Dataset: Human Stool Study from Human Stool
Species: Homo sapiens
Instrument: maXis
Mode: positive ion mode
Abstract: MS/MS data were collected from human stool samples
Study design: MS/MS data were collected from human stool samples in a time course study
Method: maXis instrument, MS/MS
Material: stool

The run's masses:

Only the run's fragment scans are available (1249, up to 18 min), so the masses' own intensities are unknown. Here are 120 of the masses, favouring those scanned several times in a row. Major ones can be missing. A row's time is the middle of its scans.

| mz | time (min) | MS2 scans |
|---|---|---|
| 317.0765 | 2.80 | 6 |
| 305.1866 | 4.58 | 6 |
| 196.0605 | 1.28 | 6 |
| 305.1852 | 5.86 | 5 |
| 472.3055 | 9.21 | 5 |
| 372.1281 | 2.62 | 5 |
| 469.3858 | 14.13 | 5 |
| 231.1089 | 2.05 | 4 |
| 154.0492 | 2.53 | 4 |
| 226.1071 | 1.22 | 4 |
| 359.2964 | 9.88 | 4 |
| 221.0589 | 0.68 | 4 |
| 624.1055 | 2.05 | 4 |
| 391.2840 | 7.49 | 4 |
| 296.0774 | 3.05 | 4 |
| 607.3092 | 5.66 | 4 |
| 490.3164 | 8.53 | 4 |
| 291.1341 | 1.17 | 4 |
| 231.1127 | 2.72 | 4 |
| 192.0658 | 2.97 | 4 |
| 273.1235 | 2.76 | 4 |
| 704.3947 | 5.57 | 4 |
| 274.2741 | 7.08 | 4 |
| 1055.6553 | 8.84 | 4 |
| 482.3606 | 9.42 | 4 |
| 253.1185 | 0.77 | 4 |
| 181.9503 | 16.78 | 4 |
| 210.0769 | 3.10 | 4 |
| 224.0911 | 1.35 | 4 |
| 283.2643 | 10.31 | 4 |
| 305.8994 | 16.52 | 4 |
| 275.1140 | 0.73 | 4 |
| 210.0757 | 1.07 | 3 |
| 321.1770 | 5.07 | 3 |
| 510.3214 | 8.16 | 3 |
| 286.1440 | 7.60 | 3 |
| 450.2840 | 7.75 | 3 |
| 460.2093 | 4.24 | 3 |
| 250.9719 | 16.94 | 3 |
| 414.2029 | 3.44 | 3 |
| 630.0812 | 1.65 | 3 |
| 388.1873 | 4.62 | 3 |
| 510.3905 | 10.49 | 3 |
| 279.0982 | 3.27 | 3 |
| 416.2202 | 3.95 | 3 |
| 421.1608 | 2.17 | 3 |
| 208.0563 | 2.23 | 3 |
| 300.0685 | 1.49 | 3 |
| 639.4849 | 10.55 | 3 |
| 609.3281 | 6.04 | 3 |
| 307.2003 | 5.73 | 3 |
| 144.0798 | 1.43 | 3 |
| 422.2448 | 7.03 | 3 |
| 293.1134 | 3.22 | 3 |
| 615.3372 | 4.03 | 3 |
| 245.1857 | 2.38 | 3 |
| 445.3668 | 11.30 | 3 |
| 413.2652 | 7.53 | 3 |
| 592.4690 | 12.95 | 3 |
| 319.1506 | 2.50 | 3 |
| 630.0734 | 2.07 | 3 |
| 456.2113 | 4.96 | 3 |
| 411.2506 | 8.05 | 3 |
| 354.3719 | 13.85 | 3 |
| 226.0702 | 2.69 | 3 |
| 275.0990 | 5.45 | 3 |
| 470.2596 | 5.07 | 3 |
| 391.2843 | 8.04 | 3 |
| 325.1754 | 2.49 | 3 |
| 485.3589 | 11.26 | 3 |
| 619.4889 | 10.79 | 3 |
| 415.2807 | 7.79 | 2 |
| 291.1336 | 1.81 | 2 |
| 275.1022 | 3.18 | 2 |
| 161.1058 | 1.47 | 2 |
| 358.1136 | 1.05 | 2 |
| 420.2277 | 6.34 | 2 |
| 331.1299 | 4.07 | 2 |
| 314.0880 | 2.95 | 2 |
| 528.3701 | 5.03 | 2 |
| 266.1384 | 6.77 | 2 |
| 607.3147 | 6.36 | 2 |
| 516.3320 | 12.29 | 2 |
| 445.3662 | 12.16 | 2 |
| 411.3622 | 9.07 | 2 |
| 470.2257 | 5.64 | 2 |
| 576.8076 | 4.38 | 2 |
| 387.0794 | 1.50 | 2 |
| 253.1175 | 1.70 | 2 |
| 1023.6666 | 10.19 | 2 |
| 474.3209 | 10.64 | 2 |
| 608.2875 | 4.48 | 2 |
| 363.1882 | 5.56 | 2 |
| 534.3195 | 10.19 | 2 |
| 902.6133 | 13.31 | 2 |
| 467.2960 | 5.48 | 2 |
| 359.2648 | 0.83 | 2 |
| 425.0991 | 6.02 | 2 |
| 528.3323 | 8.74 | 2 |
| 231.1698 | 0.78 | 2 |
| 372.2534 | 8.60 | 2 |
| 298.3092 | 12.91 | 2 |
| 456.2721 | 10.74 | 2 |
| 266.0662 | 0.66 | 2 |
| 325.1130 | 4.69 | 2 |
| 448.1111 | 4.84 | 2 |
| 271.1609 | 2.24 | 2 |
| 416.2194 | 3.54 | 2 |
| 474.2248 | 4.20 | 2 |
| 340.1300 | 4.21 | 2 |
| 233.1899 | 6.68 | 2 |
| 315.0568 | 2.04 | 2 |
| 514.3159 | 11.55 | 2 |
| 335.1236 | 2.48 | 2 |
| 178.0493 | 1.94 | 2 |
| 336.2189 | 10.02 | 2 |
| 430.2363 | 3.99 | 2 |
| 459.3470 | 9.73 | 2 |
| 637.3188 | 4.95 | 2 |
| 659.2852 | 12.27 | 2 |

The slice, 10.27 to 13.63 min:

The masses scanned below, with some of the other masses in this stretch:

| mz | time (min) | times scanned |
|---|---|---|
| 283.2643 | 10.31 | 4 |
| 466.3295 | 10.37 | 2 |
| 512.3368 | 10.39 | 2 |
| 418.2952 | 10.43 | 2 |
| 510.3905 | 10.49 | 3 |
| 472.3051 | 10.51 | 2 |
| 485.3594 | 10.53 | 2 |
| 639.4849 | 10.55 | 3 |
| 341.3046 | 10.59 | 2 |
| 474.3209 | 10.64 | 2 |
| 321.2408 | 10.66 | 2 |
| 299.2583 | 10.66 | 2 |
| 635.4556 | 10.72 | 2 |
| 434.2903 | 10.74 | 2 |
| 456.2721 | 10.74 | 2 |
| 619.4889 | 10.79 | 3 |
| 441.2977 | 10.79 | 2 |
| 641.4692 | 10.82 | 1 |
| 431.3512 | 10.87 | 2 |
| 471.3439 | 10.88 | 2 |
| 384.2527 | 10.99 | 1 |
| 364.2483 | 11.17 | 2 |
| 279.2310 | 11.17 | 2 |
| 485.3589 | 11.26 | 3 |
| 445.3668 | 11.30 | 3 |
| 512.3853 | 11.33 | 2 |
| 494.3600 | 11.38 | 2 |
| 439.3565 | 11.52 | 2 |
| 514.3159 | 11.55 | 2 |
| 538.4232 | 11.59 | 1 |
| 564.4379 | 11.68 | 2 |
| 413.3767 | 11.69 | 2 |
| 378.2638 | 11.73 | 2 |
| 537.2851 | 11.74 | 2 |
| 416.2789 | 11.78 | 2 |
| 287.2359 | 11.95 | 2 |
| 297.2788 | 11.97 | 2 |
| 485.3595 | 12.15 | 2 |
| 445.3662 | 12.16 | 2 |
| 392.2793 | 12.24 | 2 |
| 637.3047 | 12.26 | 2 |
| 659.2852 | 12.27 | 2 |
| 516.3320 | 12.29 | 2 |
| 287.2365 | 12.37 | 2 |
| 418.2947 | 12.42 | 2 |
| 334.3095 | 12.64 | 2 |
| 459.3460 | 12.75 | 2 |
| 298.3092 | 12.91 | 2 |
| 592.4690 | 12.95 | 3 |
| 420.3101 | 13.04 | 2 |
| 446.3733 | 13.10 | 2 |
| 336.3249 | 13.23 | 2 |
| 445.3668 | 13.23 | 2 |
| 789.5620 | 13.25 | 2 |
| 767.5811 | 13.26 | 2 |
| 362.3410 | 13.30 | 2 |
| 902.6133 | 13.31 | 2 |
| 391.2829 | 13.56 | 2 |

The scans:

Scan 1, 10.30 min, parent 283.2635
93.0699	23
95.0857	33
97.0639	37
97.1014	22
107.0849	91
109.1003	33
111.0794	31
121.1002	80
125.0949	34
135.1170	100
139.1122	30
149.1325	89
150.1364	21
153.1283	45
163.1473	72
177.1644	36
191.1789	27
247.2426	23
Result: Composition C18H35O2+; not identified further. This ion alone may not settle the call.
Annotated peaks:
m/z 93.0699 C7H9+
m/z 95.0857 C7H11+
m/z 97.0639 C6H9O+
m/z 97.1014 C7H13+
m/z 107.0849 C8H11+
m/z 109.1003 C8H13+
m/z 111.0794 C7H11O+
m/z 121.1002 C9H13+
m/z 125.0949 C8H13O+
m/z 135.1170 C10H15+
m/z 139.1122 C9H15O+
m/z 149.1325 C11H17+
m/z 153.1283 C10H17O+
m/z 247.2426 C18H31+

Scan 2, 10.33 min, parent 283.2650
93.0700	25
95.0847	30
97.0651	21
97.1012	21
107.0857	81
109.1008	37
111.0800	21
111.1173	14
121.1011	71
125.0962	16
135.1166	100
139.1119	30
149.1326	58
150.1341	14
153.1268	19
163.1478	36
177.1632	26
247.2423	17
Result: Composition C18H35O2+; not identified further. This ion alone may not settle the call.
Annotated peaks:
m/z 93.0700 C7H9+
m/z 95.0847 C7H11+
m/z 97.0651 C6H9O+
m/z 97.1012 C7H13+
m/z 107.0857 C8H11+
m/z 109.1008 C8H13+
m/z 111.0800 C7H11O+
m/z 111.1173 C8H15+
m/z 121.1011 C9H13+
m/z 125.0962 C8H13O+
m/z 135.1166 C10H15+
m/z 139.1119 C9H15O+
m/z 149.1326 C11H17+
m/z 153.1268 C10H17O+
m/z 247.2423 C18H31+

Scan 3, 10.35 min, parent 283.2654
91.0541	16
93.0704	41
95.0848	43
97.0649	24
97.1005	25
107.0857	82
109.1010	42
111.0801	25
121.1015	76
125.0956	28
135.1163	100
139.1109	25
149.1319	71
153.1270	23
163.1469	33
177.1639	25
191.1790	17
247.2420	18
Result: Composition C18H35O2+; not identified further. This ion alone may not settle the call.
Annotated peaks:
m/z 91.0541 C7H7+
m/z 93.0704 C7H9+
m/z 95.0848 C7H11+
m/z 97.0649 C6H9O+
m/z 97.1005 C7H13+
m/z 107.0857 C8H11+
m/z 109.1010 C8H13+
m/z 111.0801 C7H11O+
m/z 121.1015 C9H13+
m/z 125.0956 C8H13O+
m/z 135.1163 C10H15+
m/z 139.1109 C9H15O+
m/z 149.1319 C11H17+
m/z 153.1270 C10H17O+
m/z 247.2420 C18H31+

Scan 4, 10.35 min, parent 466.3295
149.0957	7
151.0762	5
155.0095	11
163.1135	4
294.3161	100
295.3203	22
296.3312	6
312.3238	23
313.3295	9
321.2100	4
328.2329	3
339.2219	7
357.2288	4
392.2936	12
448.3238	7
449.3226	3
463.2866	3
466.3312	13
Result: C23H49NO6P+; most likely C23H48NO6P as [M+H]+. No structure assigned.
Annotated peaks:
m/z 149.0957 C10H13O+
m/z 151.0762 C9H11O2+
m/z 155.0095 C3H8O5P+
m/z 294.3161 C20H40N+
m/z 296.3312 C20H42N+
m/z 312.3238 C20H42NO+
m/z 392.2936 C20H43NO4P+
m/z 466.3312 C23H49NO6P+ precursor
Candidates for C23H48NO6P [M+H]+, with the chance of each:
0.09 CCCCCCCCC=CCCCCCCCCNCCOP(=O)(O)OCC(O)CO (in silico)
0.91 none of these

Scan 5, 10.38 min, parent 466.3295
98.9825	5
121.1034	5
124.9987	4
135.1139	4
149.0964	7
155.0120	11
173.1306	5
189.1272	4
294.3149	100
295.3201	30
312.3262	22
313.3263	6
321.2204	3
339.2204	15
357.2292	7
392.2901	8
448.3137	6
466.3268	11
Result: C23H49NO6P+; most likely C23H48NO6P as [M+H]+. No structure assigned. Likely class: Glycerophospholipids.
Annotated peaks:
m/z 98.9825 H4O4P+
m/z 149.0964 C10H13O+
m/z 173.1306 C13H17+
m/z 294.3149 C20H40N+
m/z 312.3262 C20H42NO+
m/z 392.2901 C20H43NO4P+
m/z 448.3137 C23H47NO5P+
m/z 466.3268 C23H49NO6P+ precursor
Candidates for C23H48NO6P [M+H]+, with the chance of each:
0.09 CCCCCCCCC=CCCCCCCCCNCCOP(=O)(O)OCC(O)CO (in silico)
0.91 none of these

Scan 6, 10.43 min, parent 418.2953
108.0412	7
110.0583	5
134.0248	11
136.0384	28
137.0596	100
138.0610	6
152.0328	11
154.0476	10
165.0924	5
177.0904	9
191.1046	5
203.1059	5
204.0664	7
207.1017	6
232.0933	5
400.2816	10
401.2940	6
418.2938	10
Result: Composition C25H40NO4+; not identified further. Likely class: Benzene and substituted derivatives.
Annotated peaks:
m/z 110.0583 C6H8NO+
m/z 134.0248 C7H4NO2+
m/z 136.0384 C7H6NO2+
m/z 137.0596 C8H9O2+
m/z 152.0328 C7H6NO3+
m/z 154.0476 C7H8NO3+
m/z 165.0924 C10H13O2+
m/z 177.0904 C11H13O2+
m/z 191.1046 C12H15O2+
m/z 203.1059 C13H15O2+
m/z 204.0664 C11H10NO3+
m/z 207.1017 C12H15O3+
m/z 400.2816 C25H38NO3+
m/z 418.2938 C25H40NO4+ precursor

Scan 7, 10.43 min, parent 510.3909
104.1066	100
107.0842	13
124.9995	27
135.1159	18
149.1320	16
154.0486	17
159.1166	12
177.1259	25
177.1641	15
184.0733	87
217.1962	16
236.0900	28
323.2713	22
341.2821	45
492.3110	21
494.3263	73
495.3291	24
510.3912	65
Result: Ion formula probably C26H57NO6P+. Likely class: Glycerophospholipids.
Annotated peaks:
m/z 104.1066 C5H14NO+
m/z 107.0842 C8H11+
m/z 124.9995 C2H6O4P+
m/z 135.1159 C10H15+
m/z 149.1320 C11H17+
m/z 154.0486 C7H8NO3+
m/z 159.1166 C12H15+
m/z 177.1259 C12H17O+
m/z 177.1641 C13H21+
m/z 217.1962 C16H25+
m/z 323.2713 C17H40O3P+
m/z 510.3912 C26H57NO6P+ precursor

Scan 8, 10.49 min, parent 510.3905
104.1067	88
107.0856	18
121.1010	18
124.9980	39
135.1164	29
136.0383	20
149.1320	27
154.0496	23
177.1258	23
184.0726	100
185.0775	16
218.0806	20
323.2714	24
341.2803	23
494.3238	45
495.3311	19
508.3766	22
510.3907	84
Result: Ion formula probably C26H57NO6P+. Likely class: Glycerophospholipids.
Annotated peaks:
m/z 104.1067 C5H14NO+
m/z 107.0856 C8H11+
m/z 121.1010 C9H13+
m/z 124.9980 C2H6O4P+
m/z 135.1164 C10H15+
m/z 136.0383 C7H6NO2+
m/z 149.1320 C11H17+
m/z 154.0496 C7H8NO3+
m/z 177.1258 C12H17O+
m/z 184.0726 C5H15NO4P+
m/z 323.2714 C17H40O3P+
m/z 510.3907 C26H57NO6P+ precursor

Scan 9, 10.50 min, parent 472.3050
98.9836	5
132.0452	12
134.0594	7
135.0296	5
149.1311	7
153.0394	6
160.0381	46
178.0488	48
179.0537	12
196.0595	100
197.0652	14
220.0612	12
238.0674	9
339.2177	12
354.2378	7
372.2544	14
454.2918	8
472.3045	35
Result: Ranked ion formulas (unconfirmed): C26H43NNaO5+, score 0.10.

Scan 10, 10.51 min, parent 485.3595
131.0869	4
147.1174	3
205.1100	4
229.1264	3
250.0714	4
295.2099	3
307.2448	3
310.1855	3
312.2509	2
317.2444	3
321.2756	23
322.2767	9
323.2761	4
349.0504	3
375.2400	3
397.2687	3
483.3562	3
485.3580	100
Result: Ranked ion formulas (unconfirmed): C26H49N2O6+, score 0.11.

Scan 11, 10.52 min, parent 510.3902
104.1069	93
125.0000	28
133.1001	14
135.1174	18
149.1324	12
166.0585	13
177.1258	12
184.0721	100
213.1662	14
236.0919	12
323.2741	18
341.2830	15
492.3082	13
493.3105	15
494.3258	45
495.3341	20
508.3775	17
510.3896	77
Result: Composition C26H57NO6P+; not identified further. Likely class: Glycerophospholipids.
Annotated peaks:
m/z 104.1069 C5H14NO+
m/z 125.0000 C2H6O4P+
m/z 133.1001 C10H13+
m/z 135.1174 C10H15+
m/z 149.1324 C11H17+
m/z 177.1258 C12H17O+
m/z 184.0721 C5H15NO4P+
m/z 510.3896 C26H57NO6P+ precursor

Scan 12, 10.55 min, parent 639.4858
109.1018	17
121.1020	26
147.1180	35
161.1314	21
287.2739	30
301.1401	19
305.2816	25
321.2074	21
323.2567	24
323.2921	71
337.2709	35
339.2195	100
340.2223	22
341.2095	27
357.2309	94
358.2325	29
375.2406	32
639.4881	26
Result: By mass alone: 121.1020 C9H13+, 109.1018 C8H13+.

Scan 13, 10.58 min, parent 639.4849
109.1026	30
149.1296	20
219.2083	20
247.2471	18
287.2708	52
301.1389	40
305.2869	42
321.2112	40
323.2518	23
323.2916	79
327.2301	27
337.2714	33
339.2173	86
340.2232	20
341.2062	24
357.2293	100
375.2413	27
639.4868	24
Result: By mass alone: 109.1026 C8H13+.

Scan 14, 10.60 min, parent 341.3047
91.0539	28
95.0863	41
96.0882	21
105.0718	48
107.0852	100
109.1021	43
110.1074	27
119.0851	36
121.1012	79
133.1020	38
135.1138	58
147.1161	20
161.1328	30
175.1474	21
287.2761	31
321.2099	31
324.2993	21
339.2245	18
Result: C21H41O3+; most likely C21H40O3 as [M+H]+. No structure assigned.
Annotated peaks:
m/z 91.0539 C7H7+
m/z 95.0863 C7H11+
m/z 107.0852 C8H11+
m/z 109.1021 C8H13+
m/z 119.0851 C9H11+
m/z 121.1012 C9H13+
m/z 133.1020 C10H13+
m/z 147.1161 C11H15+
m/z 161.1328 C12H17+
m/z 175.1474 C13H19+

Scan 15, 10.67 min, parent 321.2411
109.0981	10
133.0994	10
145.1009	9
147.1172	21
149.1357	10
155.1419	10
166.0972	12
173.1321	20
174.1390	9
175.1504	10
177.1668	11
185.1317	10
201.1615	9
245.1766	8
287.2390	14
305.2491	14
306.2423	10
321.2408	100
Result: Ion formula probably C18H34NaO3+. This ion alone may not settle the call.

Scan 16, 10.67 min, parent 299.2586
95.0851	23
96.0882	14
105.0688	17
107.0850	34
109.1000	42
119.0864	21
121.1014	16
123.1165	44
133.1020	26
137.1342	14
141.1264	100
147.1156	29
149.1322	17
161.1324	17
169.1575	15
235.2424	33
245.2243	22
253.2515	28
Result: Ion formula probably C18H35O3+. A better scan would help confirm this.
Annotated peaks:
m/z 95.0851 C7H11+
m/z 105.0688 C8H9+
m/z 107.0850 C8H11+
m/z 109.1000 C8H13+
m/z 119.0864 C9H11+
m/z 121.1014 C9H13+
m/z 123.1165 C9H15+
m/z 133.1020 C10H13+
m/z 141.1264 C9H17O+
m/z 147.1156 C11H15+
m/z 149.1322 C11H17+
m/z 161.1324 C12H17+
m/z 169.1575 C11H21O+
m/z 235.2424 C17H31+
m/z 245.2243 C18H29+
m/z 253.2515 C17H33O+

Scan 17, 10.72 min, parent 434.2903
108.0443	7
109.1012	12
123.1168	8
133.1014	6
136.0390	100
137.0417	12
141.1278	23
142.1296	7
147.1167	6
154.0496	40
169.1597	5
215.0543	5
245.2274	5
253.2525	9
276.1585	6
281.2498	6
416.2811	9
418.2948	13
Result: C25H40NO5+; most likely C25H39NO5 as [M+H]+. No structure assigned. Likely class: Benzene and substituted derivatives.
Annotated peaks:
m/z 108.0443 C6H6NO+
m/z 109.1012 C8H13+
m/z 123.1168 C9H15+
m/z 133.1014 C10H13+
m/z 136.0390 C7H6NO2+
m/z 141.1278 C9H17O+
m/z 147.1167 C11H15+
m/z 154.0496 C7H8NO3+
m/z 169.1597 C11H21O+
m/z 245.2274 C18H29+
m/z 253.2525 C17H33O+
m/z 276.1585 C16H22NO3+
m/z 281.2498 C18H33O2+
m/z 416.2811 C25H38NO4+

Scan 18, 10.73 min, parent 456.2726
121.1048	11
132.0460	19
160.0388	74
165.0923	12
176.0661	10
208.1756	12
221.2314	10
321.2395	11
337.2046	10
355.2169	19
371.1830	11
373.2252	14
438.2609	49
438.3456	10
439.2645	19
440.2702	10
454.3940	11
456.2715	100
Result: Appears at about the same time as scan 17, and the two masses fit one molecule, C25H39NO5, as [M+H]+ there and [M+Na]+ here. So this ion is probably C25H39NNaO5+.
Annotated peaks:
m/z 160.0388 C9H6NO2+
m/z 165.0923 C10H13O2+
m/z 176.0661 C8H11NNaO2+
m/z 371.1830 C20H28NaO5+
m/z 438.2609 C25H37NNaO4+
m/z 456.2715 C25H39NNaO5+ precursor

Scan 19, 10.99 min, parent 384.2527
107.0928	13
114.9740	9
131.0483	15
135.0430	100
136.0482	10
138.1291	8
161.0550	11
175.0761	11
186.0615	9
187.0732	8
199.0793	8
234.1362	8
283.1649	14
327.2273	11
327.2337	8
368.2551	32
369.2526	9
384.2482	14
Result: Composition C24H34NO3+; not identified further. Likely class: Benzodioxoles.
Annotated peaks:
m/z 131.0483 C9H7O+
m/z 135.0430 C8H7O2+
m/z 138.1291 C9H16N+
m/z 175.0761 C11H11O2+
m/z 187.0732 C12H11O2+
m/z 327.2273 C22H31O2+
m/z 327.2337 C22H31O2+
m/z 384.2482 C24H34NO3+ precursor

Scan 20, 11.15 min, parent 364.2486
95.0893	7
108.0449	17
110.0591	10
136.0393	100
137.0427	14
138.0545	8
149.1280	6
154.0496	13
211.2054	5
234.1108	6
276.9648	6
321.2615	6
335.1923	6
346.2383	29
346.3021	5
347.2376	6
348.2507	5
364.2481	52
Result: C21H34NO4+; most likely C21H33NO4 as [M+H]+. No structure assigned.
Annotated peaks:
m/z 108.0449 C6H6NO+
m/z 110.0591 C6H8NO+
m/z 136.0393 C7H6NO2+
m/z 138.0545 C7H8NO2+
m/z 154.0496 C7H8NO3+
m/z 211.2054 C14H27O+
m/z 234.1108 C13H16NO3+
m/z 346.2383 C21H32NO3+
m/z 364.2481 C21H34NO4+ precursor

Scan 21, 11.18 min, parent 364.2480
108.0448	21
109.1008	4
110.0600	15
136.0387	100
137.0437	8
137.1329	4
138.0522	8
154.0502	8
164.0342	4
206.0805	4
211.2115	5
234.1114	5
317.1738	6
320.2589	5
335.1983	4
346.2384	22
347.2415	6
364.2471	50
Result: Composition C21H34NO4+; not identified further.
Annotated peaks:
m/z 108.0448 C6H6NO+
m/z 110.0600 C6H8NO+
m/z 136.0387 C7H6NO2+
m/z 137.1329 C10H17+
m/z 154.0502 C7H8NO3+
m/z 234.1114 C13H16NO3+
m/z 320.2589 C20H34NO2+
m/z 346.2384 C21H32NO3+
m/z 364.2471 C21H34NO4+ precursor

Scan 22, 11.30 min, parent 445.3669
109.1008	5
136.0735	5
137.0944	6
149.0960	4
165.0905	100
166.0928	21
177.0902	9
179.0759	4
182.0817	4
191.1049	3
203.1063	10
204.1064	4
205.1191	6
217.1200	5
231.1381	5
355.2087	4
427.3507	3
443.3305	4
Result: Composition C29H49O3+; not identified further.
Annotated peaks:
m/z 109.1008 C8H13+
m/z 137.0944 C9H13O+
m/z 149.0960 C10H13O+
m/z 165.0905 C10H13O2+
m/z 177.0902 C11H13O2+
m/z 203.1063 C13H15O2+
m/z 217.1200 C14H17O2+
m/z 231.1381 C15H19O2+
Candidates for C29H48O3 [M+H]+, with the chance of each:
0.21 Cc1c(C)c2c(c(C)c1O)CC(=O)C(C)(CCCC(C)CCCC(C)CCCC(C)C)O2
0.03 Cc1c(C)c2c(c(C)c1O)CCC(C=O)(CCCC(C)CCCC(C)CCCC(C)C)O2 (in silico)
0.76 none of these

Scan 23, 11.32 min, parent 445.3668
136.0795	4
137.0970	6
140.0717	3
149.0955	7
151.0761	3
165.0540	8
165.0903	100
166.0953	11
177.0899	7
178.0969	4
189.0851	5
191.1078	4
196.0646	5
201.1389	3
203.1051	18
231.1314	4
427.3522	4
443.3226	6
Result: Composition C29H49O3+; not identified further.
Annotated peaks:
m/z 137.0970 C9H13O+
m/z 149.0955 C10H13O+
m/z 165.0540 C9H9O3+
m/z 165.0903 C10H13O2+
m/z 177.0899 C11H13O2+
m/z 203.1051 C13H15O2+
m/z 427.3522 C29H47O2+
Candidates for C29H48O3 [M+H]+, with the chance of each:
0.21 Cc1c(C)c2c(c(C)c1O)CC(=O)C(C)(CCCC(C)CCCC(C)CCCC(C)C)O2
0.03 Cc1c(C)c2c(c(C)c1O)CCC(C=O)(CCCC(C)CCCC(C)CCCC(C)C)O2 (in silico)
0.76 none of these

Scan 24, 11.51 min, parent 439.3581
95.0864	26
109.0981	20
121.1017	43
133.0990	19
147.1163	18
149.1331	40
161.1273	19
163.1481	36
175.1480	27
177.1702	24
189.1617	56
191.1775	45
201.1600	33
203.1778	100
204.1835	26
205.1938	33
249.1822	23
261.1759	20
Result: Composition C30H47O2+; not identified further. Likely class: Prenol lipids.
Annotated peaks:
m/z 95.0864 C7H11+
m/z 121.1017 C9H13+
m/z 133.0990 C10H13+
m/z 147.1163 C11H15+
m/z 149.1331 C11H17+
m/z 163.1481 C12H19+
m/z 175.1480 C13H19+
m/z 189.1617 C14H21+
m/z 191.1775 C14H23+
m/z 203.1778 C15H23+
m/z 205.1938 C15H25+
m/z 249.1822 C16H25O2+

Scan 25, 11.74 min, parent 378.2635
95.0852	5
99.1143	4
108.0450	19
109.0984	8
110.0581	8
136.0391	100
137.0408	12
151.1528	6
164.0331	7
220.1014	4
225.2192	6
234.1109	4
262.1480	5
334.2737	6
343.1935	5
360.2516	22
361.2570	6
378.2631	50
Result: Composition C22H36NO4+; not identified further. Likely class: Benzene and substituted derivatives.
Annotated peaks:
m/z 95.0852 C7H11+
m/z 108.0450 C6H6NO+
m/z 110.0581 C6H8NO+
m/z 136.0391 C7H6NO2+
m/z 164.0331 C8H6NO3+
m/z 225.2192 C15H29O+
m/z 334.2737 C21H36NO2+
m/z 360.2516 C22H34NO3+
m/z 378.2631 C22H36NO4+ precursor

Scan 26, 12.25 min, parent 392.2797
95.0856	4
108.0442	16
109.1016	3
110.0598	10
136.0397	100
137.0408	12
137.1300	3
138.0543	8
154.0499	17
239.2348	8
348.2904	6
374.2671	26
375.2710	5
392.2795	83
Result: Composition C23H38NO4+; not identified further. Likely class: Benzene and substituted derivatives.
Annotated peaks:
m/z 108.0442 C6H6NO+
m/z 110.0598 C6H8NO+
m/z 136.0397 C7H6NO2+
m/z 138.0543 C7H8NO2+
m/z 154.0499 C7H8NO3+
m/z 239.2348 C16H31O+
m/z 348.2904 C22H38NO2+
m/z 374.2671 C23H36NO3+
m/z 392.2795 C23H38NO4+ precursor

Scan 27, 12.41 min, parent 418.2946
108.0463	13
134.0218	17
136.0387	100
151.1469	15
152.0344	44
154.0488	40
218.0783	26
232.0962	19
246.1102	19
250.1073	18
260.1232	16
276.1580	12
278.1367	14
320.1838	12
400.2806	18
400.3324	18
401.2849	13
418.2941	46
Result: Composition C25H40NO4+; not identified further. Likely class: Benzene and substituted derivatives.
Annotated peaks:
m/z 134.0218 C7H4NO2+
m/z 136.0387 C7H6NO2+
m/z 151.1469 C11H19+
m/z 152.0344 C7H6NO3+
m/z 154.0488 C7H8NO3+
m/z 218.0783 C12H12NO3+
m/z 232.0962 C13H14NO3+
m/z 246.1102 C14H16NO3+
m/z 250.1073 C13H16NO4+
m/z 276.1580 C16H22NO3+
m/z 278.1367 C15H20NO4+
m/z 320.1838 C18H26NO4+
m/z 400.2806 C25H38NO3+
m/z 418.2941 C25H40NO4+ precursor

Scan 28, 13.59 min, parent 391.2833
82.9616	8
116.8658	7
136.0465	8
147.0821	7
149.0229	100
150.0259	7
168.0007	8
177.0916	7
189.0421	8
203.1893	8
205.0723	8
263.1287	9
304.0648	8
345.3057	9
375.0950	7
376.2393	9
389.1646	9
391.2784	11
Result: Composition C24H39O4+; not identified further. Likely class: Benzene and substituted derivatives.
Annotated peaks:
m/z 149.0229 C8H5O3+
m/z 177.0916 C11H13O2+
m/z 263.1287 C15H19O4+
Candidates for C24H38O4 [M+H]+, with the chance of each:
0.04 Di-n-2-propylpentylphthalate, CCCC(CCC)COC(=O)c1ccccc1C(=O)OCC(CCC)CCC
0.04 2-(3-methylpentadecan-4-yloxycarbonyl)benzoic acid, CCCCCCCCCCCC(OC(=O)c1ccccc1C(=O)O)C(C)CC
0.04 Dioctyl Phthalate, CCCCCCCCOC(=O)c1ccccc1C(=O)OCCCCCCCC
0.88 none of these

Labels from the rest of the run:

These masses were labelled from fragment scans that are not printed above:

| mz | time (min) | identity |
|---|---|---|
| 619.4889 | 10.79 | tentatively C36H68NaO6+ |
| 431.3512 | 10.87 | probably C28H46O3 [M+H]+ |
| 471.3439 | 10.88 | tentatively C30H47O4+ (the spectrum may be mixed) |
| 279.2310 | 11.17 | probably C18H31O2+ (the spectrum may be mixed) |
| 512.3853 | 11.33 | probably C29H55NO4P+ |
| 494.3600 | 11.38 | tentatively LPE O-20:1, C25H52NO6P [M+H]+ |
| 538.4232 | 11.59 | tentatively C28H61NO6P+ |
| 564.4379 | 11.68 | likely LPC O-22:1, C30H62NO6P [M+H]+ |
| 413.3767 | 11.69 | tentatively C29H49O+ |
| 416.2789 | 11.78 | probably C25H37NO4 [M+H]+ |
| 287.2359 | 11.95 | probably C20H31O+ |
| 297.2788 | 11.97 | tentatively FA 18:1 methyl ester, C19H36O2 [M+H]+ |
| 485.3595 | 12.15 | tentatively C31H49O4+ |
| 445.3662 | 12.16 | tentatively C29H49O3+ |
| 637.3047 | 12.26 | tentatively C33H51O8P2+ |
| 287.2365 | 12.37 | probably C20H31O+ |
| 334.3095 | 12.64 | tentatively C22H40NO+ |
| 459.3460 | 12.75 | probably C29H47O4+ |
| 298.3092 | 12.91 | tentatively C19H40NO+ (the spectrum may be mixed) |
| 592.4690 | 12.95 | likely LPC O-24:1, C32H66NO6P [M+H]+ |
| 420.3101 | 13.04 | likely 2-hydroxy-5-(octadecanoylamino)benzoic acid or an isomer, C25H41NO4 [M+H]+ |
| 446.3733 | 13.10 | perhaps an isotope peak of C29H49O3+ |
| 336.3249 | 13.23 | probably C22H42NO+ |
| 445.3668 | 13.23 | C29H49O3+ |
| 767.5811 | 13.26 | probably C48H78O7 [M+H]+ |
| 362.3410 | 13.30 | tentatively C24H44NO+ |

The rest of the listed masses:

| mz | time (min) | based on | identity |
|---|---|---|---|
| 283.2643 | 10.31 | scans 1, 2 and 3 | probably C18H35O2+ |
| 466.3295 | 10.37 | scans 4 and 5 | probably C23H48NO6P [M+H]+ |
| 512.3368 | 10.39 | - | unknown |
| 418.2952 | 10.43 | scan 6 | C25H40NO4+ |
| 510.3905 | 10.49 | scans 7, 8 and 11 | tentatively C26H57NO6P+ |
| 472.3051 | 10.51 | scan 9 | unknown |
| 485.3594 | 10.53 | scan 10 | unknown |
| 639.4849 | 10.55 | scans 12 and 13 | unknown |
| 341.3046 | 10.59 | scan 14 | probably C21H40O3 [M+H]+ |
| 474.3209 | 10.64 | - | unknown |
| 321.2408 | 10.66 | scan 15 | tentatively C18H34NaO3+ |
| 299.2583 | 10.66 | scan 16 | tentatively C18H35O3+ |
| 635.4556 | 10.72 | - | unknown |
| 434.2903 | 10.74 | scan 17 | probably C25H39NO5 [M+H]+ |
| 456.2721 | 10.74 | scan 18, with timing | probably [M+Na]+ of the molecule that gives 434.2903 (C25H39NO5) |
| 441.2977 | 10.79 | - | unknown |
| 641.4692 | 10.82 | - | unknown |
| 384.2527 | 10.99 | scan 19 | C24H34NO3+ |
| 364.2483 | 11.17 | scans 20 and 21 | probably C21H33NO4 [M+H]+ |
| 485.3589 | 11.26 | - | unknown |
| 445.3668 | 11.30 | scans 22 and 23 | C29H49O3+ |
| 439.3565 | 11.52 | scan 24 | C30H47O2+ |
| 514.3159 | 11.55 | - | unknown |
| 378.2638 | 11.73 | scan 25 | C22H36NO4+ |
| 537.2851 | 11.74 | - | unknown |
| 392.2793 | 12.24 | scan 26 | C23H38NO4+ |
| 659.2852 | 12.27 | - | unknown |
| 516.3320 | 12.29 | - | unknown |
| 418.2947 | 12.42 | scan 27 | C25H40NO4+ |
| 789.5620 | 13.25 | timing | probably [M+Na]+ of the molecule that gives 767.5811 (C48H78O7) |
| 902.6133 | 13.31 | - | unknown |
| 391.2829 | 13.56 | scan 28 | C24H39O4+ |

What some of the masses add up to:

- At 10.74 min, 2 masses probably come from one molecule, C25H39NO5: 434.2903 [M+H]+ and 456.2721 [M+Na]+.
- At 13.26 min, 2 masses probably come from one molecule, C48H78O7: 767.5811 [M+H]+ and 789.5620 [M+Na]+.